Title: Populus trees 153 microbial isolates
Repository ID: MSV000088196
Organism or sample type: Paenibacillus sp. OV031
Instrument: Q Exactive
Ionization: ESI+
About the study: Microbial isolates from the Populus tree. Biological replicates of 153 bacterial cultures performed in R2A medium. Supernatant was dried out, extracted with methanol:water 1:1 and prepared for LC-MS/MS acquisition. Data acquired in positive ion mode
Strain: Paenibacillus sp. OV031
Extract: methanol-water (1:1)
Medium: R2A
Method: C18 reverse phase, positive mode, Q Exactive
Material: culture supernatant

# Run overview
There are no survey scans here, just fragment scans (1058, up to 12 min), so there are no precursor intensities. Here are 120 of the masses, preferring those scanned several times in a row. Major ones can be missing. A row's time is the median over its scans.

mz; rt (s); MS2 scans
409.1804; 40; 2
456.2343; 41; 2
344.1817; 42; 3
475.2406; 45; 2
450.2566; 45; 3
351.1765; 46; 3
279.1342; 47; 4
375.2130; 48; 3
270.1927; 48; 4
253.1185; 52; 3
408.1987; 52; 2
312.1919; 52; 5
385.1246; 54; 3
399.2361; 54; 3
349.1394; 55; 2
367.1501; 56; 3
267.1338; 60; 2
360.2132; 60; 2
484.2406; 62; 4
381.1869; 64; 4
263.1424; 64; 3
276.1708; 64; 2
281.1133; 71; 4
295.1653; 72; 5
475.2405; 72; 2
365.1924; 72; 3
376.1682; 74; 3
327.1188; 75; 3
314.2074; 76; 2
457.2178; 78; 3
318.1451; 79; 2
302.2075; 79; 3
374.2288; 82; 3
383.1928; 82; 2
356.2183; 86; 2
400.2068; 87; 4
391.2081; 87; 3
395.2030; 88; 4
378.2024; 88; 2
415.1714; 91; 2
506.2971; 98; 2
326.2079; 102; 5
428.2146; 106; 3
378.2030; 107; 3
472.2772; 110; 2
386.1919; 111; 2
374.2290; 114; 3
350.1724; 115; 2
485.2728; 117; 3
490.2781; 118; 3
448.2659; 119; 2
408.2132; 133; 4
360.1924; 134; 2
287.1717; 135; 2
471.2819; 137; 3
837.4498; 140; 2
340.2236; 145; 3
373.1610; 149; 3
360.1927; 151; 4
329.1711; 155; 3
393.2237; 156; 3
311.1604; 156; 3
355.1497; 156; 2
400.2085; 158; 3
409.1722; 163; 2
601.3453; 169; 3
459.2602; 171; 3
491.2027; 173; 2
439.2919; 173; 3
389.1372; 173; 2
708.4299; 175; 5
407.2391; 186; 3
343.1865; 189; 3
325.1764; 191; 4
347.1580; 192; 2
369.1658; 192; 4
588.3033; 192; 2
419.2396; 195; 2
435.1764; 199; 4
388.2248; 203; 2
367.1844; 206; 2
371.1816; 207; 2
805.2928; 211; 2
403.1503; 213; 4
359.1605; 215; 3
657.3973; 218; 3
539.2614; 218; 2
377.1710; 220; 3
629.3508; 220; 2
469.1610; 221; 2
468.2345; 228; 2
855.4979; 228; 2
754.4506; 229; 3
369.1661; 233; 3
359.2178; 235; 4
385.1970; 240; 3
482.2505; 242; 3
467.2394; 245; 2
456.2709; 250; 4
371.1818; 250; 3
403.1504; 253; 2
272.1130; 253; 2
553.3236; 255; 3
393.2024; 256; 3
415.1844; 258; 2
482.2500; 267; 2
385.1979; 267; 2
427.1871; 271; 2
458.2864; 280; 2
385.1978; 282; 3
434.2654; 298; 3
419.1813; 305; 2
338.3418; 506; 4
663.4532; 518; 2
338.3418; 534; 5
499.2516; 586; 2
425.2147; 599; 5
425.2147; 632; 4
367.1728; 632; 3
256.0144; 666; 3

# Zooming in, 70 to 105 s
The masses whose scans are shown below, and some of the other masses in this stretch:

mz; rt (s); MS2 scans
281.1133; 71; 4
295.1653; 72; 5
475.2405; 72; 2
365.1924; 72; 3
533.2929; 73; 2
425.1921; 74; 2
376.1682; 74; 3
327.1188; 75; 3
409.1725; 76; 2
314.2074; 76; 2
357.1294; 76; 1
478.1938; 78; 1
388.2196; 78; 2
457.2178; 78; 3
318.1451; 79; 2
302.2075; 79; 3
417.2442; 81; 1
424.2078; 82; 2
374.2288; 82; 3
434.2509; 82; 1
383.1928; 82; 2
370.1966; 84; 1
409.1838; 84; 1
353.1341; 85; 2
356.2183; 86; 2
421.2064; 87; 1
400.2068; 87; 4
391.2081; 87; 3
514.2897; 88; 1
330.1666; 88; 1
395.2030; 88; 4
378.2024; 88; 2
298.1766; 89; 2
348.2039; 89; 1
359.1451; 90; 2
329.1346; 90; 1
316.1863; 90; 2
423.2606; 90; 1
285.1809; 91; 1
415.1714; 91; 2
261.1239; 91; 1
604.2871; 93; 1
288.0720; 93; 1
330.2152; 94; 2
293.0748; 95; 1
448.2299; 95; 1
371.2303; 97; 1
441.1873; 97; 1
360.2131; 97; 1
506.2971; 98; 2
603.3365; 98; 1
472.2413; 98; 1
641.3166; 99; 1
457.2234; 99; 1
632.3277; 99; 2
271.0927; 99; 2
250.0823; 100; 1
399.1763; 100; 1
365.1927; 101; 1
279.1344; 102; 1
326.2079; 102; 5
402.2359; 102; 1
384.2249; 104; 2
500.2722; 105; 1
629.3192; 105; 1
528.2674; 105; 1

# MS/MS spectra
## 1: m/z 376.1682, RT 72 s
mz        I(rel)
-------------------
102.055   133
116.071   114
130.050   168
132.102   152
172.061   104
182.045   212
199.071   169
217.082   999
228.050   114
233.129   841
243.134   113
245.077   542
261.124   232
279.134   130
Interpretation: Low-mass fragments fit 132.102 C6H14NO2+, 130.050 C5H8NO3+, 116.071 C5H10NO2+, 102.055 C4H8NO2+. Formula: undetermined. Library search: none.

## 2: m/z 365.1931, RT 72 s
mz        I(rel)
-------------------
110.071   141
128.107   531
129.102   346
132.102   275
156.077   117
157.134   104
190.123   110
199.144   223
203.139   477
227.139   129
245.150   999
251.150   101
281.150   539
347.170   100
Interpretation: Losses from the precursor: C6H10O5 to 203.139. Ion C15H29N2O8+, likely [M+H]+ of C15H28N2O8; structure open. (p = 0.89)

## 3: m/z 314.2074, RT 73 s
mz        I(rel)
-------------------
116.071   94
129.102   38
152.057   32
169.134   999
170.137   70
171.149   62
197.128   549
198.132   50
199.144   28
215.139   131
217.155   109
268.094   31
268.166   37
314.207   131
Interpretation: Likely Pro-Val-Val, CC(C)C(NC(=O)C(NC(=O)C1CCCN1)C(C)C)C(=O)O or a close isomer (C15H27N3O4, [M+H]+). (p = 0.77) Class: Polypeptides.

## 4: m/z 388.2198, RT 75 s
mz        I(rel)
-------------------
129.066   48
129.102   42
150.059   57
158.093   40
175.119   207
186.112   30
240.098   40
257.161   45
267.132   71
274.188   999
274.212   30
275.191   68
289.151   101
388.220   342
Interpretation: Ion C16H30N5O6+, likely [M+H]+ of C16H29N5O6; structure open. (p = 0.71)

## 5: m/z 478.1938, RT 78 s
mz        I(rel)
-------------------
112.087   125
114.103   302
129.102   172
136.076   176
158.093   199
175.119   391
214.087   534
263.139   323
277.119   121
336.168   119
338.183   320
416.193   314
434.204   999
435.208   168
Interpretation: Losses from the precursor: CO2 to 434.204. Low-mass fragments fit 158.093 C6H12N3O2+, 136.076 C8H10NO+, 114.103 C5H12N3+, 112.087 C5H10N3+. Tentative formulas, best first: C21H28N5O8+ 0.13. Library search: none.

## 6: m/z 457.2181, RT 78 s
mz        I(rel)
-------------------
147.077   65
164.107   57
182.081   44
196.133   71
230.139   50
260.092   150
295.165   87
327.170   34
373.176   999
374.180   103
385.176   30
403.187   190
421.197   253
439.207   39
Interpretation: Losses from the precursor: 2 H2O to 421.197, 3 H2O to 403.187. Ion C21H33N2O9+, likely [M+H]+ of C21H32N2O9; structure open. (p = 0.87)

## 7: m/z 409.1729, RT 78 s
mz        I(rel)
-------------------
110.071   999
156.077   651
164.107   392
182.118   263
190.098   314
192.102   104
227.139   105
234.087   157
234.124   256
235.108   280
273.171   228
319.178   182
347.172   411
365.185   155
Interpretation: Tentative composition C18H25N4O7+. This scan alone may not settle the call. (p = 0.71).
Possible structures for C18H24N4O7 [M+H]+ (probability):
- 39% Gln-Asp-Phe, NC(=O)CCC(N)C(=O)NC(CC(=O)O)C(=O)NC(Cc1ccccc1)C(=O)O
- 61% none of these

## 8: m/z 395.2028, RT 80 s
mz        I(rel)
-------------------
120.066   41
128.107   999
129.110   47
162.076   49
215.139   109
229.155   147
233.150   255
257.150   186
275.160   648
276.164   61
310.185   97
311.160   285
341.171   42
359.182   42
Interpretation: Losses from the precursor: C6H10O5 to 233.150, C6H12O6 to 215.139. Tentative composition C16H31N2O9+. This ion alone may not settle the call. (p = 0.69)

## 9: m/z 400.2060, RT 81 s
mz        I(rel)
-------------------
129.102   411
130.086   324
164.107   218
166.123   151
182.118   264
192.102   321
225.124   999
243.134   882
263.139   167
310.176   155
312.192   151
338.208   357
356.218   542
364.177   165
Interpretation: Low-mass fragments fit 166.123 C10H16NO+, 164.107 C10H14NO+, 130.086 C6H12NO2+. Formula: undetermined. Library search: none.

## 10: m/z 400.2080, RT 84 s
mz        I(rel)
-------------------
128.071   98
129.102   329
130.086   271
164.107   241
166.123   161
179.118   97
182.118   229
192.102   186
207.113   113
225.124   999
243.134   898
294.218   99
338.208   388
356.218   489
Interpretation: Losses from the precursor: CO2 to 356.218. Tentative composition C18H30N3O7+. This ion alone may not settle the call. (p = 0.59)

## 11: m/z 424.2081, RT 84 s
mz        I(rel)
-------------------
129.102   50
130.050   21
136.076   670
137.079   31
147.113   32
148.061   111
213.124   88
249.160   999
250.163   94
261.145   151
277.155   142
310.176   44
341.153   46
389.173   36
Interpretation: Peaks explained: 277.155 C15H21N2O3+, 261.145 C11H21N2O5+, 249.160 C14H21N2O2+, 213.124 C10H17N2O3+, 148.061 C5H10NO4+, 136.076 C8H10NO+. Ion C20H30N3O7+, likely [M+H]+ of C20H29N3O7; structure open. (p = 1.00). Class: Polypeptides.
Possible structures for C20H29N3O7 [M+H]+ (probability):
- 10% Tyr-Leu-Glu, CC(C)CC(NC(=O)C(N)Cc1ccc(O)cc1)C(=O)NC(CCC(=O)O)C(=O)O
- 4% Leu-Tyr-Glu, CC(C)CC(N)C(=O)NC(Cc1ccc(O)cc1)C(=O)NC(CCC(=O)O)C(=O)O
- 86% none of these

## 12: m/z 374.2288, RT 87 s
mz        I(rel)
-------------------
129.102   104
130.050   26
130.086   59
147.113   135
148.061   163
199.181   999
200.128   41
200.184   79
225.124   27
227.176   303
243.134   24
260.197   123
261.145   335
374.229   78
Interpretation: Ion C17H32N3O6+, likely [M+H]+ of C17H31N3O6; structure open. (p = 0.98).
Possible structures for C17H31N3O6 [M+H]+ (probability):
- 15% Leu-Leu-Glu, CC(C)CC(N)C(=O)NC(CC(C)C)C(=O)NC(CCC(=O)O)C(=O)O
- 6% Ile-Ile-Glu, CCC(C)C(N)C(=O)NC(C(=O)NC(CCC(=O)O)C(=O)O)C(C)CC
- 4% Ile-Leu-Glu, CCC(C)C(N)C(=O)NC(CC(C)C)C(=O)NC(CCC(=O)O)C(=O)O
- 3% Leu-Ile-Glu, CCC(C)C(NC(=O)C(N)CC(C)C)C(=O)NC(CCC(=O)O)C(=O)O
- 72% none of these

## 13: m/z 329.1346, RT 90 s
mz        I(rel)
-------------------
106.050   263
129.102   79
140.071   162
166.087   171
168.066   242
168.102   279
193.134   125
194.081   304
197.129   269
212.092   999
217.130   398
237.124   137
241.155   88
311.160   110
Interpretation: Tentative composition C14H21N2O7+. (p = 0.54)

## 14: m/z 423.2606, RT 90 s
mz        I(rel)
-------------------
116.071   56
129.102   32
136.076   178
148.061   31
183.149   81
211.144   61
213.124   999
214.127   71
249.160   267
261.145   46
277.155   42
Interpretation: Ion C21H35N4O5+, likely [M+H]+ of C21H34N4O5; structure open. (p = 1.00). Class: Polypeptides.
Possible structures for C21H34N4O5 [M+H]+ (probability):
- 7% CCC(C)C(NC(=O)C1CCCN1)C(=O)N1CCCC1C(=O)N1CCCC1C(=O)O (in silico)
- 5% CC(C)CC(NC(=O)C1CCCN1)C(=O)N1CCCC1C(=O)N1CCCC1C(=O)O (in silico)
- 88% none of these

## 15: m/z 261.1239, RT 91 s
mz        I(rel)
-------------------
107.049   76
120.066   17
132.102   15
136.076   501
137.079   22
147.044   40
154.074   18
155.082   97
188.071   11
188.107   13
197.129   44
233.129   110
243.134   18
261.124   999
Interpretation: Neutral losses: CO (carbon monoxide) to 233.129. Diagnostic: 136.076 tyrosine immonium, 107.049 hydroxybenzyl. Formula C14H16N2O3, ion [M+H]+. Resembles cyclo(tyrosyl-prolyl) (O=C1C(Cc2ccc(O)cc2)N=C(O)C2CCCN12) but not peak for peak; possibly an isomer. (Carboxylic acids and derivatives)

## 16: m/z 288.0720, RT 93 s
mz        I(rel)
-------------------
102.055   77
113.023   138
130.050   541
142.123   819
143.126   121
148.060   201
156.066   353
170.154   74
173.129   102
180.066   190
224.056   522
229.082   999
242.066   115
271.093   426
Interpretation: Losses from the precursor: CH2O2 to 242.066, CH2O2 + H2O to 224.056. Tentative composition C11H14NO8+. This scan alone may not settle the call. Much of the strong signal is not assigned to this ion.

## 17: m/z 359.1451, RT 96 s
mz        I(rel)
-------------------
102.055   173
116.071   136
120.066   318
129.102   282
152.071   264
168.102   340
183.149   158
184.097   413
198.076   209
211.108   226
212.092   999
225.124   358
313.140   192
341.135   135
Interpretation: Assigned product ions: 225.124 C11H17N2O3+, 212.092 C10H14NO4+, 184.097 C9H14NO3+. Ion formula C15H23N2O8+; adduct and structure open. (p = 0.98)

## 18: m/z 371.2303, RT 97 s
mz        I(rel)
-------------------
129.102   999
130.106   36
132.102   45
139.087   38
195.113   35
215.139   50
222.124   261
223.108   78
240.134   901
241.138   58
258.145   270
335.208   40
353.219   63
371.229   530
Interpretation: Ion formula C17H31N4O5+; adduct and structure open. (p = 1.00)

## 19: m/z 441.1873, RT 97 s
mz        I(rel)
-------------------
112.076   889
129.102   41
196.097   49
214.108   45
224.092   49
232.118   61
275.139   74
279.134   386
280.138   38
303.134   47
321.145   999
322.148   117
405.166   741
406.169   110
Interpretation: Ion C20H29N2O9+, likely [M+H]+ of C20H28N2O9; structure open. (p = 0.97) Class: Carboxylic acids and derivatives.

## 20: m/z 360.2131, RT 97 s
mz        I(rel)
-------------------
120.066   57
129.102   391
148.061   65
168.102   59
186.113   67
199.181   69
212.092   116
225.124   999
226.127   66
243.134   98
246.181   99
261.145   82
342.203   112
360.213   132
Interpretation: Ion C16H30N3O6+, likely [M+H]+ of C16H29N3O6; structure open. (p = 0.98)

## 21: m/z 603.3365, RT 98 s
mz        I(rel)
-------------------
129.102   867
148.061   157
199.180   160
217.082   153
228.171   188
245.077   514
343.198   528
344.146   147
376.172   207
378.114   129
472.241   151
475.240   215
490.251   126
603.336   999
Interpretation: Assigned ions: 475.240 C20H35N4O9+, 376.172 C15H26N3O8+, 343.198 C15H27N4O5+, 245.077 C9H13N2O6+. Ion C26H47N6O10+, likely [M+H]+ of C26H46N6O10; structure open. (p = 0.90)

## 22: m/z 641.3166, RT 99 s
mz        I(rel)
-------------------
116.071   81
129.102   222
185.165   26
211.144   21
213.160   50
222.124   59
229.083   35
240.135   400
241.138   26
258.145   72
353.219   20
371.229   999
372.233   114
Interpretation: Low-mass fragments fit 116.071 C5H10NO2+. Formula: undetermined. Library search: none.

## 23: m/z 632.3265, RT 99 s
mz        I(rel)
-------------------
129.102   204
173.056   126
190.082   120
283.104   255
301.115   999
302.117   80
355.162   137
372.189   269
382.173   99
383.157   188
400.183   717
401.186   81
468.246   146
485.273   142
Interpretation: Ion C26H46N7O11+, likely [M+H]+ of C26H45N7O11; structure open. (p = 0.90)

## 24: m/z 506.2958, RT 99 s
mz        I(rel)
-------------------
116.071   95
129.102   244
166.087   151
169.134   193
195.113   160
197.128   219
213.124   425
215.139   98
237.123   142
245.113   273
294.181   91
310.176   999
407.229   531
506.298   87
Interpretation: Ion C25H40N5O6+, likely [M+H]+ of C25H39N5O6; structure open. (p = 0.96). Class: Polypeptides.
Possible structures for C25H39N5O6 [M+H]+ (probability):
- 20% CC(C)C(N)C(=O)N1CCCC1C(=O)N1CCCC1C(=O)N1CCCC1C(=O)N1CCCC1C(=O)O (in silico)
- 80% none of these

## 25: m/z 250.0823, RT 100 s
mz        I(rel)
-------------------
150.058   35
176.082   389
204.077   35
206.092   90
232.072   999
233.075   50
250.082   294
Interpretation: Assigned ions: 232.072 C11H10N3O3+, 206.092 C10H12N3O2+, 176.082 C9H10N3O+. Ion C11H12N3O4+, likely [M+H]+ of C11H11N3O4; structure open. (p = 0.95)

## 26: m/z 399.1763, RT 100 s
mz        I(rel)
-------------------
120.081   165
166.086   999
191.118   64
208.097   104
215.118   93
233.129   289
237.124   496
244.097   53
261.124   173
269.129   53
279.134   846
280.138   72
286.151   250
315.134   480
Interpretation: Assigned product ions: 315.134 C17H19N2O4+, 279.134 C14H19N2O4+, 237.124 C12H17N2O3+, 166.086 C9H12NO2+. Ion C18H27N2O8+, likely [M+H]+ of C18H26N2O8; structure open. (p = 0.99) Class: Carboxylic acids and derivatives.

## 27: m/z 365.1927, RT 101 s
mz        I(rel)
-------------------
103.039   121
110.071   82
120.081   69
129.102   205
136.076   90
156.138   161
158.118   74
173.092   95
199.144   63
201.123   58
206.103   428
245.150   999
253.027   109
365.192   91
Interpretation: Assigned ions: 245.150 C11H21N2O4+, 206.103 C8H16NO5+, 156.138 C9H18NO+, 103.039 C4H7O3+. Ion C15H29N2O8+, likely [M+H]+ of C15H28N2O8; structure open. (p = 0.86) Class: Carboxylic acids and derivatives.

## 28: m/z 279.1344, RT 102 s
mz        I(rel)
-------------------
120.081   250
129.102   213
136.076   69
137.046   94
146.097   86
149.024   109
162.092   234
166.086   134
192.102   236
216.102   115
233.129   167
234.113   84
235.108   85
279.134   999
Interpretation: Ion formula C14H19N2O4+; adduct and structure open. (p = 1.00) Class: Carboxylic acids and derivatives.

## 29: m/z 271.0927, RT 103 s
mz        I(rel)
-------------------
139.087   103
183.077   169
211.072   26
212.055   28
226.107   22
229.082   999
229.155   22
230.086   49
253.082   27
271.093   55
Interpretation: Assigned ions: 229.082 C9H13N2O5+, 183.077 C8H11N2O3+, 139.087 C7H11N2O+. Ion C11H15N2O6+, likely [M+H]+ of C11H14N2O6; structure open. (p = 0.89) Class: Carboxylic acids and derivatives.

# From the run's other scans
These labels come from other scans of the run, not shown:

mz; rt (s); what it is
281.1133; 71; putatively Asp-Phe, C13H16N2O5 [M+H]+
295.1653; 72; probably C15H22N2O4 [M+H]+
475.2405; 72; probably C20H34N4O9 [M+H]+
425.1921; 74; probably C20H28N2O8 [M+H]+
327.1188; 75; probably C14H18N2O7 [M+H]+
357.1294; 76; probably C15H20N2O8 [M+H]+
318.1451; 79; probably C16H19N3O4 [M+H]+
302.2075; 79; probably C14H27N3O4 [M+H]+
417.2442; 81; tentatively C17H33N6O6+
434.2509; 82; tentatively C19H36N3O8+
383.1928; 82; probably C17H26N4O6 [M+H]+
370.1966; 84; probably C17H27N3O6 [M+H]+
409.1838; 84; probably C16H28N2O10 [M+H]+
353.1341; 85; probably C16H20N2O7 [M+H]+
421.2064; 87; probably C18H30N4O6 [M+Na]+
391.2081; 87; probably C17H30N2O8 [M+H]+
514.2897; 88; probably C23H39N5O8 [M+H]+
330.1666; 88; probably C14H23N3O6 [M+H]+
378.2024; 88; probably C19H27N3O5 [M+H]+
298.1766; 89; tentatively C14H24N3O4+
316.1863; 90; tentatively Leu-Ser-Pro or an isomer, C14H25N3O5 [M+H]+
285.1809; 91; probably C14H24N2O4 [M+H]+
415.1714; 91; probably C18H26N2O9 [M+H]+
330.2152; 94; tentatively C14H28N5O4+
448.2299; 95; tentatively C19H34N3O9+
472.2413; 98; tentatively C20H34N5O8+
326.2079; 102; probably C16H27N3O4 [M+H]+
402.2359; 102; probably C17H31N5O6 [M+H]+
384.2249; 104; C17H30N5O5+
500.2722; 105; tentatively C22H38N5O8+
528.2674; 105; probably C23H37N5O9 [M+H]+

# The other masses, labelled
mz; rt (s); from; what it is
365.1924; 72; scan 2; probably C15H28N2O8 [M+H]+
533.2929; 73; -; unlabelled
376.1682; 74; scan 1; unlabelled
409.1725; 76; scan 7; tentatively C18H25N4O7+
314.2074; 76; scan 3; likely Pro-Val-Val or an isomer, C15H27N3O4 [M+H]+
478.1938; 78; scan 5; unlabelled
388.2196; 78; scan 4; probably C16H29N5O6 [M+H]+
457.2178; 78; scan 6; probably C21H32N2O9 [M+H]+
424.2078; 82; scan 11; probably C20H29N3O7 [M+H]+
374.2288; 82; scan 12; probably C17H31N3O6 [M+H]+
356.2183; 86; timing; probably [M+H-H2O]+ of the molecule that gives 374.2288 (C17H31N3O6)
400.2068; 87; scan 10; tentatively C18H30N3O7+
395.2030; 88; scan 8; tentatively C16H31N2O9+
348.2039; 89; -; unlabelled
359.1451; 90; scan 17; C15H23N2O8+
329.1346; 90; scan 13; tentatively C14H21N2O7+
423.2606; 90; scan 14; probably C21H34N4O5 [M+H]+
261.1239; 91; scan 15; tentatively cyclo(tyrosyl-prolyl) or an isomer, C14H16N2O3 [M+H]+
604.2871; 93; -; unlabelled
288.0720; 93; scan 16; tentatively C11H14NO8+ (the spectrum may be mixed)
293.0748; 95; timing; probably [M+Na]+ of the molecule that gives 271.0927 (C11H14N2O6)
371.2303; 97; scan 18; C17H31N4O5+
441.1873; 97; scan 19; probably C20H28N2O9 [M+H]+
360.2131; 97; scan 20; probably C16H29N3O6 [M+H]+
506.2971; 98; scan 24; probably C25H39N5O6 [M+H]+
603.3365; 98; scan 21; probably C26H46N6O10 [M+H]+
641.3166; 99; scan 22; unlabelled
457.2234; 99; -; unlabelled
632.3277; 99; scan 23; probably C26H45N7O11 [M+H]+
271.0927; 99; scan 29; probably C11H14N2O6 [M+H]+
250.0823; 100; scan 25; probably C11H11N3O4 [M+H]+
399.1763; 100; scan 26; probably C18H26N2O8 [M+H]+
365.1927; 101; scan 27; probably C15H28N2O8 [M+H]+
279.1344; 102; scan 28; C14H19N2O4+
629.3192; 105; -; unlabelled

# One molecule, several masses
- At 82 s, 2 masses probably come from one molecule, C17H31N3O6: 374.2288 [M+H]+ and 356.2183 [M+H-H2O]+.
- At 99 s, 2 masses probably come from one molecule, C11H14N2O6: 271.0927 [M+H]+ and 293.0748 [M+Na]+.